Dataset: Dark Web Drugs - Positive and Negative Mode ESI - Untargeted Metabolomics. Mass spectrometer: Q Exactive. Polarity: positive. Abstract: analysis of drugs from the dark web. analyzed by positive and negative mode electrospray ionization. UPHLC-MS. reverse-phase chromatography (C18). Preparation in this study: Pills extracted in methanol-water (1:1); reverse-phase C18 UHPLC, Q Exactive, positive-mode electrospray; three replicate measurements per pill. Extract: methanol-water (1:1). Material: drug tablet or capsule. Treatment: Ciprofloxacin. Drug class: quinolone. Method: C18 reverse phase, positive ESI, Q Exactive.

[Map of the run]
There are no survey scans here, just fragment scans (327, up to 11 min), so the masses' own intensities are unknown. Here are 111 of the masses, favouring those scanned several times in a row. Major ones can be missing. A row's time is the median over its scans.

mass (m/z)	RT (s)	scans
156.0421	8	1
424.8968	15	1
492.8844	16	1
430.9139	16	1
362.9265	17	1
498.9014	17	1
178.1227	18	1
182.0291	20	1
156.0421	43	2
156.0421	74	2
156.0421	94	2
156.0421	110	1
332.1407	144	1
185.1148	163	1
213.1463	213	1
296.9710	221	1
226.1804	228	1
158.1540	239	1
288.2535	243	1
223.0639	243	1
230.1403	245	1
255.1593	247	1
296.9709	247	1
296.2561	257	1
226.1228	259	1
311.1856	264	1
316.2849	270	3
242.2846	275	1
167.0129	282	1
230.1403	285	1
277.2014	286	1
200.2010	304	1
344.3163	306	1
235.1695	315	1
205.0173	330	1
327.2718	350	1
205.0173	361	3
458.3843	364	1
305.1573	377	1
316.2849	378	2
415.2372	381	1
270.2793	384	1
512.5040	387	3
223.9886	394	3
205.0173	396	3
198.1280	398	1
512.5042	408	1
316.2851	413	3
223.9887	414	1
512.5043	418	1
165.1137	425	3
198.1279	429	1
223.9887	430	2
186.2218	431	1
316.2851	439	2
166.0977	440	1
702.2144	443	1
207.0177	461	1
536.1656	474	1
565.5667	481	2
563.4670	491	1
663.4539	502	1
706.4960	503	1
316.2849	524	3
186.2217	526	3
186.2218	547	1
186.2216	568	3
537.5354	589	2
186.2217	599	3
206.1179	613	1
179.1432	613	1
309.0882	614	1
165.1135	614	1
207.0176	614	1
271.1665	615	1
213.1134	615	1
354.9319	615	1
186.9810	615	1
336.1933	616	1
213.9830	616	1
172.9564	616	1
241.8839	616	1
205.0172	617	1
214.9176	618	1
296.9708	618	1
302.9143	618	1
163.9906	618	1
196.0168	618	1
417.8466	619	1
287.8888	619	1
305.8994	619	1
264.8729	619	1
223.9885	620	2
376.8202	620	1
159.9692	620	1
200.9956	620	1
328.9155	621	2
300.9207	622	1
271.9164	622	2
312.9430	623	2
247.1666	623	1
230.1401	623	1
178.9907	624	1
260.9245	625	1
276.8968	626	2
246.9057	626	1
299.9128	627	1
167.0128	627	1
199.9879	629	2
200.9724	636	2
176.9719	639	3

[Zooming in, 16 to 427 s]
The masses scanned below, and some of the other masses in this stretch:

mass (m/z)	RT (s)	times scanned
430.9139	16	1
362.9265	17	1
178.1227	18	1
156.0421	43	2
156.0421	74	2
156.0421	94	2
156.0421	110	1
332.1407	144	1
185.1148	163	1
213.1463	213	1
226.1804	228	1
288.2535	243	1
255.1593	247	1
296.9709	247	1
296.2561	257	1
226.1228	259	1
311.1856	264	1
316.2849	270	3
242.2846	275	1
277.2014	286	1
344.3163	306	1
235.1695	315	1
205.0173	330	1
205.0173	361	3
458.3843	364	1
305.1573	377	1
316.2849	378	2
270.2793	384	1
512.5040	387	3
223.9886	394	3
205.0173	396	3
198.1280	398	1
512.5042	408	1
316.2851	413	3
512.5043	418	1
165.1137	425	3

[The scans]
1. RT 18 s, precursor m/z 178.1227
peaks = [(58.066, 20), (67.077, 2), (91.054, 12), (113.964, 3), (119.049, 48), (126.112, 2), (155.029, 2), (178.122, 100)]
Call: The ion is C11H16NO+. Confidence 1.00.
Ranked candidates for C11H16NO [M]+:
(3-formylphenyl)methyl-trimethylazanium, C[N+](C)(C)Cc1cccc(C=O)c1: 34%
(2-formylphenyl)methyl-trimethylazanium, C[N+](C)(C)Cc1ccccc1C=O: 27%
trimethyl(phenacyl)azanium, C[N+](C)(C)CC(=O)c1ccccc1: 16%
(4-formylphenyl)methyl-trimethylazanium, C[N+](C)(C)Cc1ccc(C=O)cc1: 4%
none of these: 19%
Assigned peaks:
m/z 58.066 C3H8N+
m/z 91.054 C7H7+ loss of C4H9NO
m/z 119.049 C8H7O+ loss of C3H9N
m/z 178.122 C11H16NO+ precursor

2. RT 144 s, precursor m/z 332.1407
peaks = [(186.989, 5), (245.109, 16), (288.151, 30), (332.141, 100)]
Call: Ion C17H19FN3O3+, likely [M+H]+ of C17H18FN3O3; structure open. Confidence 1.00.
Assigned peaks:
m/z 245.109 C14H14FN2O+ loss of C3H5NO2
m/z 288.151 C16H19FN3O+ loss of CO2
m/z 332.141 C17H19FN3O3+ precursor

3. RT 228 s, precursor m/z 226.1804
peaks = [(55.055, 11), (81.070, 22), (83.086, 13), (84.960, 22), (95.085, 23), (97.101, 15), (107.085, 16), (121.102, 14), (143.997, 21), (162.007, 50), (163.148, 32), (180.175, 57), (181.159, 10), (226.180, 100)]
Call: The ion is C13H24NO2+. Confidence 1.00.
Assigned peaks:
m/z 55.055 C4H7+
m/z 81.070 C6H9+
m/z 83.086 C6H11+
m/z 95.085 C7H11+
m/z 97.101 C7H13+
m/z 107.085 C8H11+
m/z 121.102 C9H13+
m/z 163.148 C12H19+ loss of CH5NO2
m/z 180.175 C12H22N+ loss of CH2O2
m/z 181.159 C12H21O+ loss of CH3NO
m/z 226.180 C13H24NO2+ precursor

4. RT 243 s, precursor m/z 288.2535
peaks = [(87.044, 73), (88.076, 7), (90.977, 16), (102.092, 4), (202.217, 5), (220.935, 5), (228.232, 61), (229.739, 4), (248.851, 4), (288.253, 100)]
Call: Ion C16H34NO3+, likely [M+H]+ of C16H33NO3; structure open. Confidence 0.94.
Ranked candidates for C16H33NO3 [M+H]+:
CCCCCCCCCCN(CCO)CCOC(C)=O (in silico): 20%
none of these: 80%
Assigned peaks:
m/z 87.044 C4H7O2+
m/z 88.076 C4H10NO+
m/z 102.092 C5H12NO+
m/z 202.217 C12H28NO+ loss of C4H6O2
m/z 228.232 C14H30NO+ loss of C2H4O2
m/z 288.253 C16H34NO3+ precursor

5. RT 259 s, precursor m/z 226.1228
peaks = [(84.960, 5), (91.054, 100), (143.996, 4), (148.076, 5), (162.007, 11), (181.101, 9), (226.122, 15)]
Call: The ion is C15H16NO+. Confidence 1.00.
Assigned peaks:
m/z 91.054 C7H7+
m/z 148.076 C9H10NO+ loss of C6H6
m/z 181.101 C14H13+ loss of CH3NO
m/z 226.122 C15H16NO+ precursor

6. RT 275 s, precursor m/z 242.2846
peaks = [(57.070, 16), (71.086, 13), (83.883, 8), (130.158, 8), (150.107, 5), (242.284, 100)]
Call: The ion is C16H36N+. Confidence 1.00.
Assigned peaks:
m/z 57.070 C4H9+
m/z 71.086 C5H11+
m/z 130.158 C8H20N+
m/z 242.284 C16H36N+ precursor

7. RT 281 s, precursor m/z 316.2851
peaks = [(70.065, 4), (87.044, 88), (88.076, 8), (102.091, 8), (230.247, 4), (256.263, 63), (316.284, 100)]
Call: Ion C18H38NO3+, likely [M+H]+ of C18H37NO3; structure open. Confidence 0.81.
Ranked candidates for C18H37NO3 [M+H]+:
2-[dodecyl(2-hydroxyethyl)amino]ethyl acetate, CCCCCCCCCCCCN(CCO)CCOC(C)=O: 52%
none of these: 48%
Assigned peaks:
m/z 70.065 C4H8N+
m/z 87.044 C4H7O2+
m/z 88.076 C4H10NO+
m/z 102.091 C5H12NO+
m/z 230.247 C14H32NO+ loss of C4H6O2
m/z 256.263 C16H34NO+ loss of C2H4O2
m/z 316.284 C18H38NO3+ precursor

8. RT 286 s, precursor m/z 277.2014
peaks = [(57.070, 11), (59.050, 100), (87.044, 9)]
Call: Ion C14H29O5+, likely [M+H]+ of C14H28O5; structure open. Confidence 0.98.
Assigned peaks:
m/z 57.070 C4H9+
m/z 59.050 C3H7O+
m/z 87.044 C4H7O2+

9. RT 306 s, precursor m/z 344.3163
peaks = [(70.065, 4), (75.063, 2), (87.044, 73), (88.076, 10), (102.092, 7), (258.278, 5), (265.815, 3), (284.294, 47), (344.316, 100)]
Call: Ion C20H42NO3+, likely [M+H]+ of C20H41NO3; structure open. Confidence 0.90.
Ranked candidates for C20H41NO3 [M+H]+:
CCCCCCCCCCCCCCN(CCO)CCOC(C)=O (in silico): 19%
none of these: 81%
Assigned peaks:
m/z 70.065 C4H8N+
m/z 87.044 C4H7O2+
m/z 88.076 C4H10NO+
m/z 102.092 C5H12NO+
m/z 258.278 C16H36NO+ loss of C4H6O2
m/z 284.294 C18H38NO+ loss of C2H4O2
m/z 344.316 C20H42NO3+ precursor

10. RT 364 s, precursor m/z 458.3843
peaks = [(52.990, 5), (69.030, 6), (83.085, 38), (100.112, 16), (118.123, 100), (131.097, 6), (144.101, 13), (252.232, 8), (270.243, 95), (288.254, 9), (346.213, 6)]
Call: The ion is C26H52NO5+. Confidence 1.00.
Assigned peaks:
m/z 83.085 C6H11+
m/z 100.112 C6H14N+
m/z 118.123 C6H16NO+
m/z 144.101 C7H14NO2+
m/z 252.232 C16H30NO+
m/z 270.243 C16H32NO2+
m/z 288.254 C16H34NO3+

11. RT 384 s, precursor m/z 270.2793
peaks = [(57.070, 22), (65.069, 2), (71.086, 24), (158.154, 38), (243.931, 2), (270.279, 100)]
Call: Ion C17H36NO+, likely [M+H]+ of C17H35NO; structure open. Confidence 0.97.
Ranked candidates for C17H35NO [M+H]+:
N,N-bis(2-ethylhexyl)formamide, CCCCC(CC)CN(C=O)CC(CC)CCCC: 28%
N,N-dioctylformamide, CCCCCCCCN(C=O)CCCCCCCC: 6%
N-octylnonanamide, CCCCCCCCNC(=O)CCCCCCCC: 4%
none of these: 62%
Assigned peaks:
m/z 57.070 C4H9+
m/z 71.086 C5H11+
m/z 158.154 C9H20NO+
m/z 270.279 C17H36NO+ precursor

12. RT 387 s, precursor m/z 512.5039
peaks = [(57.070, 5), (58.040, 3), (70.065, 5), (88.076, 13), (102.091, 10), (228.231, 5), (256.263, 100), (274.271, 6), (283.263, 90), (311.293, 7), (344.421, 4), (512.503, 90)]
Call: The ion is C32H66NO3+. Confidence 0.99.
Assigned peaks:
m/z 57.070 C4H9+
m/z 70.065 C4H8N+
m/z 88.076 C4H10NO+
m/z 102.091 C5H12NO+
m/z 228.231 C14H30NO+
m/z 256.263 C16H34NO+
m/z 283.263 C18H35O2+
m/z 311.293 C20H39O2+
m/z 512.503 C32H66NO3+ precursor

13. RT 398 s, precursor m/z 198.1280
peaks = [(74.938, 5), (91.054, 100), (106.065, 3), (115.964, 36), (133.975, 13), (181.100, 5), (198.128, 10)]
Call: The ion is C14H16N+. Confidence 0.97.
Assigned peaks:
m/z 91.054 C7H7+
m/z 181.100 C14H13+ loss of NH3
m/z 198.128 C14H16N+ precursor

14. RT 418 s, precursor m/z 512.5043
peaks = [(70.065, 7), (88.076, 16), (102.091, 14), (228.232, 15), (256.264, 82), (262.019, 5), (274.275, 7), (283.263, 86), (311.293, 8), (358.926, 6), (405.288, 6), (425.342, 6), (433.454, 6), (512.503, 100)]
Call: The ion is C32H66NO3+. Confidence 0.99.
Assigned peaks:
m/z 70.065 C4H8N+
m/z 88.076 C4H10NO+
m/z 102.091 C5H12NO+
m/z 228.232 C14H30NO+
m/z 256.264 C16H34NO+
m/z 274.275 C16H36NO2+
m/z 283.263 C18H35O2+
m/z 311.293 C20H39O2+
m/z 512.503 C32H66NO3+ precursor

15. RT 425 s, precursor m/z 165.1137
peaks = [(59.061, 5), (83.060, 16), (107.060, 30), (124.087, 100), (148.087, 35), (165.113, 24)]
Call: The ion is C8H13N4+. Confidence 1.00.
Assigned peaks:
m/z 59.061 C2H7N2+
m/z 83.060 C4H7N2+ loss of C4H6N2
m/z 107.060 C6H7N2+ loss of C2H6N2
m/z 124.087 C6H10N3+ loss of C2H3N
m/z 148.087 C8H10N3+ loss of NH3
m/z 165.113 C8H13N4+ precursor

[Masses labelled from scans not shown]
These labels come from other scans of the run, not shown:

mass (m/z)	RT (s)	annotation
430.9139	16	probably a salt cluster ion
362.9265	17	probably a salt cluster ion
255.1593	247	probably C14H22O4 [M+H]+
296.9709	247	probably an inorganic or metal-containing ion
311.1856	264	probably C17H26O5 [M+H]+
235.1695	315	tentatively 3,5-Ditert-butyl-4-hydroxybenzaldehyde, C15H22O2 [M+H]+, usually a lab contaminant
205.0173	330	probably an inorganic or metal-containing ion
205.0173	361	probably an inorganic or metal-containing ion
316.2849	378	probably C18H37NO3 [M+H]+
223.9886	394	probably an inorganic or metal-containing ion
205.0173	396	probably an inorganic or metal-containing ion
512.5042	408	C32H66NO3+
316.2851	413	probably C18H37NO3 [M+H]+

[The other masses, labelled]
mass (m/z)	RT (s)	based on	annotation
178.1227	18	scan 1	C11H16NO+
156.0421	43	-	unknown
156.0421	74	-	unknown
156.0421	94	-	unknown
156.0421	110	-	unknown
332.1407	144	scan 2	probably C17H18FN3O3 [M+H]+
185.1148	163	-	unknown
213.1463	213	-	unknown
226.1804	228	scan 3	C13H24NO2+
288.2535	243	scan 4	probably C16H33NO3 [M+H]+
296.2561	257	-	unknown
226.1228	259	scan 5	C15H16NO+
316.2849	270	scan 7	probably C18H37NO3 [M+H]+
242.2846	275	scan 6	C16H36N+
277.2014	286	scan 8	probably C14H28O5 [M+H]+
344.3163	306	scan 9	probably C20H41NO3 [M+H]+
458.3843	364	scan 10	C26H52NO5+
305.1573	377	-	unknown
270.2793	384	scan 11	probably C17H35NO [M+H]+
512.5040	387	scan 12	C32H66NO3+
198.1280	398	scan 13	C14H16N+
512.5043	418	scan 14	C32H66NO3+
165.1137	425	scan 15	C8H13N4+